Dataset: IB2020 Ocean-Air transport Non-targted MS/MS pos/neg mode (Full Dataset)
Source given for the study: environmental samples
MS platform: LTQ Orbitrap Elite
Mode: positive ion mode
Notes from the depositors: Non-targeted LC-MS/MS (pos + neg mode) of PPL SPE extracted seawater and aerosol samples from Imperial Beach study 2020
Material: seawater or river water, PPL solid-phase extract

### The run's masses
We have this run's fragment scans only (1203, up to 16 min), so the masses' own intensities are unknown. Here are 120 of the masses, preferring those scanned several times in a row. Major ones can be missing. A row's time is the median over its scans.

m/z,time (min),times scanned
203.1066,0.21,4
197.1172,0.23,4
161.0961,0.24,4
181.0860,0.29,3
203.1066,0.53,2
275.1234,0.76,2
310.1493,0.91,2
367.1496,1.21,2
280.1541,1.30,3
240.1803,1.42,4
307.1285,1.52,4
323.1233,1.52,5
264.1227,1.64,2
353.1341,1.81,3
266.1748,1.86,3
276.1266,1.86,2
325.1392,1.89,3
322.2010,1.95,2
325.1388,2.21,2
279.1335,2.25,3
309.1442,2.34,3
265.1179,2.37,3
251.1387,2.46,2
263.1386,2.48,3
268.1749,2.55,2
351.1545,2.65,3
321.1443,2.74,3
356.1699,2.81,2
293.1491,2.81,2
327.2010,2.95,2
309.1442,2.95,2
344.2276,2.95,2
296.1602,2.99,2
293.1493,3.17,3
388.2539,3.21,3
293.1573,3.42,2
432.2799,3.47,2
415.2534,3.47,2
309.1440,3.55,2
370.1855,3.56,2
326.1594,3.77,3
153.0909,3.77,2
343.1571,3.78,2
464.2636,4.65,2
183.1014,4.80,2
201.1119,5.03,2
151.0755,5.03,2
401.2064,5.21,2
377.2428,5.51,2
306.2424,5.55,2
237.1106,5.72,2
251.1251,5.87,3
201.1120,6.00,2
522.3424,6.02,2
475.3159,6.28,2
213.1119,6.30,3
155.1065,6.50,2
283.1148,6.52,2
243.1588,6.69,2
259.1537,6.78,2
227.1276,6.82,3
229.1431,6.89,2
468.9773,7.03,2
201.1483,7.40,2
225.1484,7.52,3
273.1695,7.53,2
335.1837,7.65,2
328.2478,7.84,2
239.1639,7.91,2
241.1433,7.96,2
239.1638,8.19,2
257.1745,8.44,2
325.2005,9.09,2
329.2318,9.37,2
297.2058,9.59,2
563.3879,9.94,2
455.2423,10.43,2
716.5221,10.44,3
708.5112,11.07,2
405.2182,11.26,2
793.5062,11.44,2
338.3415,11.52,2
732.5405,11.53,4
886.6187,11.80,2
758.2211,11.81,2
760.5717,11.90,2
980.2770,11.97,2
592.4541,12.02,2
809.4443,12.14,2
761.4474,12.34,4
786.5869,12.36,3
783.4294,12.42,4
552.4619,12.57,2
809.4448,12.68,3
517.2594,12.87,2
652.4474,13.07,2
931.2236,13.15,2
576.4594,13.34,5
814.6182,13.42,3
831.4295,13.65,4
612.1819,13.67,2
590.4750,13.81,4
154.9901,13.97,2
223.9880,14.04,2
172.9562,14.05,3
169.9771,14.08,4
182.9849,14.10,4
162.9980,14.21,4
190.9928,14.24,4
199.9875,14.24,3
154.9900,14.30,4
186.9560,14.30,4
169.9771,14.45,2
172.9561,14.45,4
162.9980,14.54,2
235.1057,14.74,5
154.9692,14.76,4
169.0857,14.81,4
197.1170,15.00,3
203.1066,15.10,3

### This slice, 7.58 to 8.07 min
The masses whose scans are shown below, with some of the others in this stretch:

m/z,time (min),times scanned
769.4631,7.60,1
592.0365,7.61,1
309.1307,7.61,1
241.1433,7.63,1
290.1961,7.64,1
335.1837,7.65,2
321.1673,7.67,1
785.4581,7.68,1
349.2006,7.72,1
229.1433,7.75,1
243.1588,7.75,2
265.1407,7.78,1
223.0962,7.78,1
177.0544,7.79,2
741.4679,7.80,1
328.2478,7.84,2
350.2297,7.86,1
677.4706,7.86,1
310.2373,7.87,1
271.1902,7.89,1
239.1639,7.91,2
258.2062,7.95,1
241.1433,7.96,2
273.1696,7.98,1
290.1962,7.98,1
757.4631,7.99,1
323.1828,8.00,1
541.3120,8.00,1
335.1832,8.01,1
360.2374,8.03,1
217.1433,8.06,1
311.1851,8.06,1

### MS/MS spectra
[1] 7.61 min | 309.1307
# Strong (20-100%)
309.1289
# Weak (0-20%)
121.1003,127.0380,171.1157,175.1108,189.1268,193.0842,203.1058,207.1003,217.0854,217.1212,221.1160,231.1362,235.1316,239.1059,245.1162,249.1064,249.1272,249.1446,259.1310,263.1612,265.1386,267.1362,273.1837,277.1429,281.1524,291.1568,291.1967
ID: Composition C14H22NaO6+; not identified further. Another ion of the same compound would help confirm this. Confidence 0.98.
Annotated peaks:
309.1289 = C14H22NaO6+ precursor
235.1316 = C14H19O3+
221.1160 = C13H17O3+
217.1212 = C14H17O2+
217.0854 = C13H13O3+
207.1003 = C12H15O3+
203.1058 = C13H15O2+
193.0842 = C11H13O3+
189.1268 = C13H17O+
175.1108 = C12H15O+
171.1157 = C13H15+
127.0380 = C6H7O3+
121.1003 = C9H13+

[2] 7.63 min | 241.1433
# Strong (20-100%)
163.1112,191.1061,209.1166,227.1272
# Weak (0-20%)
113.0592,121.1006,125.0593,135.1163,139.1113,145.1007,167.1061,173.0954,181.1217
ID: Composition C13H21O4+; not identified further. Confidence 1.00.
Annotated peaks:
227.1272 = C12H19O4+
209.1166 = C12H17O3+
191.1061 = C12H15O2+
181.1217 = C11H17O2+
167.1061 = C10H15O2+
163.1112 = C11H15O+
145.1007 = C11H13+
139.1113 = C9H15O+
135.1163 = C10H15+
125.0593 = C7H9O2+

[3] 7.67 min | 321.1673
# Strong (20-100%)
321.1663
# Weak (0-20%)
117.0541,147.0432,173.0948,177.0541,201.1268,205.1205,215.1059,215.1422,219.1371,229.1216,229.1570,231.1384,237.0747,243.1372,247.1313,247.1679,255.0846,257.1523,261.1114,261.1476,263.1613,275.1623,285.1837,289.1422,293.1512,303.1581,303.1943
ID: Best ion formula, uncertain: C16H26NaO5+. Another ion of the same compound would help confirm this. Confidence 0.51.
Annotated peaks:
321.1663 = C16H26NaO5+ precursor
263.1613 = C14H24NaO3+
261.1476 = C16H21O3+
247.1679 = C16H23O2+
247.1313 = C15H19O3+
243.1372 = C16H19O2+
229.1570 = C16H21O+
229.1216 = C15H17O2+
215.1422 = C15H19O+
215.1059 = C14H15O2+
205.1205 = C13H17O2+
201.1268 = C14H17O+
173.0948 = C12H13O+
147.0432 = C9H7O2+
117.0541 = C5H9O3+

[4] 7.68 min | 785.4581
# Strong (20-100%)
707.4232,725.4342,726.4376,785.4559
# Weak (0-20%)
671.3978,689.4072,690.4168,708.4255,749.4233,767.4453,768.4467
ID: Neutral losses: H2O to 767.4453, C2H4O2 to 725.4342.

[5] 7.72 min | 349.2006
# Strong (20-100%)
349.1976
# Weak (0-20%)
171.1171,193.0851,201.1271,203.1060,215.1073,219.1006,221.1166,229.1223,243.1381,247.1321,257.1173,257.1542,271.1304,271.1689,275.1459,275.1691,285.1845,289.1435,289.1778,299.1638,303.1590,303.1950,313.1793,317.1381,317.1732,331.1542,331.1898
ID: Ion C20H29O5+, likely [M+H]+ of C20H28O5; structure open. Confidence 0.84.
Annotated peaks:
349.1976 = C20H29O5+ precursor
331.1898 = C20H27O4+
317.1732 = C19H25O4+
313.1793 = C20H25O3+
303.1950 = C19H27O3+
289.1778 = C18H25O3+
285.1845 = C19H25O2+
271.1689 = C18H23O2+
247.1321 = C15H19O3+
221.1166 = C13H17O3+
219.1006 = C13H15O3+
203.1060 = C13H15O2+
201.1271 = C14H17O+
193.0851 = C11H13O3+

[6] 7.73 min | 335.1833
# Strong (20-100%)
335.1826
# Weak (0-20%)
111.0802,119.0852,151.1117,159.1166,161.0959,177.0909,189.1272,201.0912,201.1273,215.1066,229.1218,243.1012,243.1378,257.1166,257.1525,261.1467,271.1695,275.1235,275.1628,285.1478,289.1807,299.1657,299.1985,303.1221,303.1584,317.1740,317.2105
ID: Composition C19H27O5+; not identified further. Confidence 1.00.
Annotated peaks:
335.1826 = C19H27O5+ precursor
317.1740 = C19H25O4+
303.1584 = C18H23O4+
285.1478 = C18H21O3+
275.1628 = C17H23O3+
261.1467 = C16H21O3+
257.1525 = C17H21O2+
257.1166 = C16H17O3+
243.1378 = C16H19O2+
229.1218 = C15H17O2+
215.1066 = C14H15O2+
201.1273 = C14H17O+
189.1272 = C13H17O+
177.0909 = C11H13O2+
161.0959 = C11H13O+
159.1166 = C12H15+
151.1117 = C10H15O+
119.0852 = C9H11+
111.0802 = C7H11O+

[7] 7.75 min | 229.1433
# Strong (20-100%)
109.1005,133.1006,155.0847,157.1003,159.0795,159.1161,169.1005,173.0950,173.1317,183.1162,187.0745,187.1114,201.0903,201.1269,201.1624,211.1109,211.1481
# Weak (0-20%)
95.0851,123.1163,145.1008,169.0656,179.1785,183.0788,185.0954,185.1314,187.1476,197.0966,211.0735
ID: Best ion formula, uncertain: C12H21O4+. This spectrum alone may not be enough to confirm it.

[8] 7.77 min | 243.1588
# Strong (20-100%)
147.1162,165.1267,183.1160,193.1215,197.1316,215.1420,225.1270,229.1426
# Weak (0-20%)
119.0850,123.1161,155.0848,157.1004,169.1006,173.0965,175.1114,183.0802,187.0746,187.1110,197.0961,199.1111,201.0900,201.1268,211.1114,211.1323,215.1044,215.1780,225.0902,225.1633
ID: Best ion formula, uncertain: C13H23O4+. Confidence 0.63.
Annotated peaks:
229.1426 = C12H21O4+
211.1323 = C12H19O3+
193.1215 = C12H17O2+
175.1114 = C12H15O+
165.1267 = C11H17O+
157.1004 = C12H13+
155.0848 = C12H11+
147.1162 = C11H15+
123.1161 = C9H15+
119.0850 = C9H11+

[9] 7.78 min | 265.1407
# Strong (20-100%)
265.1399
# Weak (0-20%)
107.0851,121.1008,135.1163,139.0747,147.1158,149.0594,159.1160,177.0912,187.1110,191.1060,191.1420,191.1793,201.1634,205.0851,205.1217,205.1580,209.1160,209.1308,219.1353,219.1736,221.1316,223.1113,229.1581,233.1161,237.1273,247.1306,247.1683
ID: Best ion formula, uncertain: C13H22NaO4+. This spectrum alone may not be enough to confirm it.

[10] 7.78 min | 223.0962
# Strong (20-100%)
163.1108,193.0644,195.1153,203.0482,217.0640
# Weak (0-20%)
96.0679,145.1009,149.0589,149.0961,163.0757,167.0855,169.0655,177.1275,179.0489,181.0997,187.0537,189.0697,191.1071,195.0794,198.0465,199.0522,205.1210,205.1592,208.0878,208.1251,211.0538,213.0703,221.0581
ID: Composition C12H15O4+; not identified further. A better scan would help confirm this.

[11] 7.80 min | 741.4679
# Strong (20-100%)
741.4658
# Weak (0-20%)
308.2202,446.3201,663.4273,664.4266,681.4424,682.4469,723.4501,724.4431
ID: Best ion formula, uncertain: C45H66NaO7+. A better scan would help confirm this.

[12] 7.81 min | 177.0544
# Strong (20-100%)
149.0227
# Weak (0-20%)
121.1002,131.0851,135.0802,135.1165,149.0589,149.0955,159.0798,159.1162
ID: [M+H-H2O]+ of C10H10O4; best candidate, uncertain: Monoethyl phthalate, CCOC(=O)c1ccccc1C(=O)O. Confidence 0.65.
Annotated peaks:
149.0589 = C9H9O2+
149.0227 = C8H5O3+
Ranked candidates for C10H10O4 [M+H-H2O]+:
Monoethyl phthalate, CCOC(=O)c1ccccc1C(=O)O 0.65
other 0.35

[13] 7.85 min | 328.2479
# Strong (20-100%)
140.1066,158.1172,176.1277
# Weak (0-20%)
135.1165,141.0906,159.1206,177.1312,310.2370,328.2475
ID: Level 2: C18H33NO4 | [M+H]+ | CC(C)CC1NC(=O)CCCCCCCC(C)OC(=O)CC1O.
Annotated peaks:
328.2475 = C18H34NO4+ precursor
310.2370 = C18H32NO3+
176.1277 = C8H18NO3+
158.1172 = C8H16NO2+
140.1066 = C8H14NO+
135.1165 = C10H15+

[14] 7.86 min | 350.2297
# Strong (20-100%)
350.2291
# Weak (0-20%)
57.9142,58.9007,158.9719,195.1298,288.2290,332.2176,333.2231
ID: Elutes with scan 13, and together they fit one molecule, C18H33NO4, as [M+H]+ there and [M+Na]+ here. The ion is then C18H33NNaO4+.
Annotated peaks:
350.2291 = C18H33NNaO4+ precursor
332.2176 = C18H31NNaO3+
288.2290 = C17H31NNaO+

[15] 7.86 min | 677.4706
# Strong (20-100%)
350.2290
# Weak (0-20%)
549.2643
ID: Comes out with scan 13, and the two masses fit one molecule, C18H33NO4, as [M+H]+ there and [2M+Na]+ here. Likely CC(C)CC1NC(=O)CCCCCCCC(C)OC(=O)CC1O or a close isomer (C18H33NO4, [2M+Na]+). Another ion of the same compound would help confirm this. Confidence 0.72.
Annotated peaks:
350.2290 = C18H33NNaO4+

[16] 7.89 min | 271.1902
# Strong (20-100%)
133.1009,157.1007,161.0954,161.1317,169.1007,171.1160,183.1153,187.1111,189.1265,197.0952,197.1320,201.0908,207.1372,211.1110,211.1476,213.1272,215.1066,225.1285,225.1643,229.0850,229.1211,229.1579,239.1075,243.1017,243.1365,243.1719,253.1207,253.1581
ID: Composition C15H27O4+; not identified further. Another ion of the same compound would help confirm this.

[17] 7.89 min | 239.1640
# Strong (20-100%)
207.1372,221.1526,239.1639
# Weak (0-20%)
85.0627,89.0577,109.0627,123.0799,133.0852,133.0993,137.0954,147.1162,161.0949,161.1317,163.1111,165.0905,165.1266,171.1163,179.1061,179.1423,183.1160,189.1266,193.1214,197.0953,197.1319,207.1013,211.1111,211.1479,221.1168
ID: Composition C14H23O3+; not identified further. Confidence 1.00.
Annotated peaks:
239.1639 = C14H23O3+ precursor
221.1526 = C14H21O2+
207.1372 = C13H19O2+
193.1214 = C12H17O2+
189.1266 = C13H17O+
179.1423 = C12H19O+
179.1061 = C11H15O2+
171.1163 = C13H15+
165.1266 = C11H17O+
165.0905 = C10H13O2+
163.1111 = C11H15O+
161.1317 = C12H17+
161.0949 = C11H13O+
147.1162 = C11H15+
137.0954 = C9H13O+
123.0799 = C8H11O+

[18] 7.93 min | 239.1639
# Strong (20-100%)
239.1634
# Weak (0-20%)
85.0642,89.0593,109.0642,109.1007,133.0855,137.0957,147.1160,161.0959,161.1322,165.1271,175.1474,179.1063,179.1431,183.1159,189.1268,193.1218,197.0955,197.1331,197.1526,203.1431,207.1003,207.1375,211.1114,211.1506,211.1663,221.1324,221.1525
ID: Composition C14H23O3+; not identified further. Confidence 1.00.
Annotated peaks:
239.1634 = C14H23O3+ precursor
221.1525 = C14H21O2+
207.1375 = C13H19O2+
197.1526 = C12H21O2+
193.1218 = C12H17O2+
189.1268 = C13H17O+
179.1431 = C12H19O+
179.1063 = C11H15O2+
175.1474 = C13H19+
165.1271 = C11H17O+
161.1322 = C12H17+
161.0959 = C11H13O+
147.1160 = C11H15+
137.0957 = C9H13O+
109.1007 = C8H13+
109.0642 = C7H9O+
85.0642 = C5H9O+

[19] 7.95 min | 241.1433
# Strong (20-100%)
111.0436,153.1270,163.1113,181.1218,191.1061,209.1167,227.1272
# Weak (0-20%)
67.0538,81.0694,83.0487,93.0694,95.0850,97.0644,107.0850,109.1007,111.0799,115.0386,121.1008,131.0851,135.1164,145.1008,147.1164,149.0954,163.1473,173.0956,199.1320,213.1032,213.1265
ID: Ion C13H21O4+, likely [M+H]+ of C13H20O4; structure open. Confidence 0.71.
Annotated peaks:
227.1272 = C12H19O4+
209.1167 = C12H17O3+
199.1320 = C11H19O3+
191.1061 = C12H15O2+
181.1218 = C11H17O2+
173.0956 = C12H13O+
163.1473 = C12H19+
163.1113 = C11H15O+
153.1270 = C10H17O+
149.0954 = C10H13O+
147.1164 = C11H15+
145.1008 = C11H13+
135.1164 = C10H15+
131.0851 = C10H11+
121.1008 = C9H13+
115.0386 = C5H7O3+
111.0799 = C7H11O+
111.0436 = C6H7O2+
109.1007 = C8H13+
107.0850 = C8H11+
95.0850 = C7H11+
81.0694 = C6H9+
Ranked candidates for C13H20O4 [M+H]+:
methyl 7-(3-hydroxy-5-oxocyclopenten-1-yl)heptanoate, COC(=O)CCCCCCC1=CC(O)CC1=O 0.09
methyl 7-(2,5-dioxocyclopentyl)heptanoate, COC(=O)CCCCCCC1C(=O)CCC1=O 0.09
methyl 7-(2-methyl-5-oxo-2H-furan-4-yl)heptanoate, COC(=O)CCCCCCC1=CC(C)OC1=O 0.04
methyl 7-(4-hydroxy-5-oxocyclopenten-1-yl)heptanoate, COC(=O)CCCCCCC1=CCC(O)C1=O 0.04
other 0.74

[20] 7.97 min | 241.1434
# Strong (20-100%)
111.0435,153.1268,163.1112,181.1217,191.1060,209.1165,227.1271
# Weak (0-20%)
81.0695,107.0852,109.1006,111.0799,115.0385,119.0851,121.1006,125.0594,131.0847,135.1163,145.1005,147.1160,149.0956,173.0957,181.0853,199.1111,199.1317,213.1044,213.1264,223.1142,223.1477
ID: Composition C13H21O4+; not identified further. Confidence 0.99.
Annotated peaks:
227.1271 = C12H19O4+
209.1165 = C12H17O3+
199.1317 = C11H19O3+
191.1060 = C12H15O2+
181.1217 = C11H17O2+
181.0853 = C10H13O3+
173.0957 = C12H13O+
163.1112 = C11H15O+
153.1268 = C10H17O+
149.0956 = C10H13O+
147.1160 = C11H15+
145.1005 = C11H13+
135.1163 = C10H15+
131.0847 = C10H11+
125.0594 = C7H9O2+
121.1006 = C9H13+
119.0851 = C9H11+
115.0385 = C5H7O3+
111.0799 = C7H11O+
111.0435 = C6H7O2+
109.1006 = C8H13+
107.0852 = C8H11+
81.0695 = C6H9+
Ranked candidates for C13H20O4 [M+H]+:
methyl 7-(3-hydroxy-5-oxocyclopenten-1-yl)heptanoate, COC(=O)CCCCCCC1=CC(O)CC1=O 0.09
methyl 7-(2,5-dioxocyclopentyl)heptanoate, COC(=O)CCCCCCC1C(=O)CCC1=O 0.09
methyl 7-(2-methyl-5-oxo-2H-furan-4-yl)heptanoate, COC(=O)CCCCCCC1=CC(C)OC1=O 0.04
methyl 7-(4-hydroxy-5-oxocyclopenten-1-yl)heptanoate, COC(=O)CCCCCCC1=CCC(O)C1=O 0.04
other 0.74

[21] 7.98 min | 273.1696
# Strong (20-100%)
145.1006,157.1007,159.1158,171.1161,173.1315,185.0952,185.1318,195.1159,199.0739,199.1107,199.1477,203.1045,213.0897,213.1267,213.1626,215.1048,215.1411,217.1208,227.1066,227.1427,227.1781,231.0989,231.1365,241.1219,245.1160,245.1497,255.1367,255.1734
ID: Composition C14H25O5+; not identified further. Another ion of the same compound would help confirm this.

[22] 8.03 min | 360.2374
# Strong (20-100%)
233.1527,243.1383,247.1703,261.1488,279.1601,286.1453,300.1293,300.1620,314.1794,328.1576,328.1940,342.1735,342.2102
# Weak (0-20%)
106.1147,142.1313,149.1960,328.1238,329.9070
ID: Best ion formula, uncertain: C18H34NO6+. Another ion of the same compound would help confirm this.

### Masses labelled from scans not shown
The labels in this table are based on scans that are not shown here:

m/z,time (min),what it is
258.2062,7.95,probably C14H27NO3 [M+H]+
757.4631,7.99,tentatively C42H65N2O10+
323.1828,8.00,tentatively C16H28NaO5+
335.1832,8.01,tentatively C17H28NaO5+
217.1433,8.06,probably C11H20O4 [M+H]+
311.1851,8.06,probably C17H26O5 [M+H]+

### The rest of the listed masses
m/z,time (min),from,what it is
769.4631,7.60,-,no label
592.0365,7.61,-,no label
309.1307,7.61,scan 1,probably C14H22NaO6+
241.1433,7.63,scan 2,C13H21O4+
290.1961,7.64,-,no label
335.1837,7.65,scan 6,C19H27O5+
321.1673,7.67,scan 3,tentatively C16H26NaO5+
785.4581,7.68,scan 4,no label
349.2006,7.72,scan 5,probably C20H28O5 [M+H]+
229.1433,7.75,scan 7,tentatively C12H21O4+
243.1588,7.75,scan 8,tentatively C13H23O4+
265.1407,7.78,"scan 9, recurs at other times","tentatively C13H22NaO4+ (perhaps background, or a peak's tail)"
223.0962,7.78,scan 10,probably C12H15O4+
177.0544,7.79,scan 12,"tentatively Monoethyl phthalate, C10H10O4 [M+H-H2O]+, usually a lab contaminant"
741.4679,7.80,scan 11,tentatively C45H66NaO7+
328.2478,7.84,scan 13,"putatively CC(C)CC1NC(=O)CCCCCCCC(C)OC(=O)CC1O, C18H33NO4 [M+H]+"
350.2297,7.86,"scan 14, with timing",probably [M+Na]+ of the molecule that gives 328.2478 (putatively CC(C)CC1NC(=O)CCCCCCCC(C)OC(=O)CC1O)
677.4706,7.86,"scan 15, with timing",probably [2M+Na]+ of the molecule that gives 328.2478 (putatively CC(C)CC1NC(=O)CCCCCCCC(C)OC(=O)CC1O)
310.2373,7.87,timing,probably [M+H-H2O]+ of the molecule that gives 328.2478 (putatively CC(C)CC1NC(=O)CCCCCCCC(C)OC(=O)CC1O)
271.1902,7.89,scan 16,probably C15H27O4+
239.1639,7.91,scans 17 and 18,C14H23O3+
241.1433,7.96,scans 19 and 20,probably C13H20O4 [M+H]+
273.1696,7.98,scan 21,probably C14H25O5+
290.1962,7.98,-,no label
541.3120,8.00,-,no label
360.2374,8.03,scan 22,tentatively C18H34NO6+

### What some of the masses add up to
- At 7.84 min, 4 masses probably come from one molecule, putatively CC(C)CC1NC(=O)CCCCCCCC(C)OC(=O)CC1O (C18H33NO4): 328.2478 [M+H]+, 350.2297 [M+Na]+, 310.2373 [M+H-H2O]+ and 677.4706 [2M+Na]+.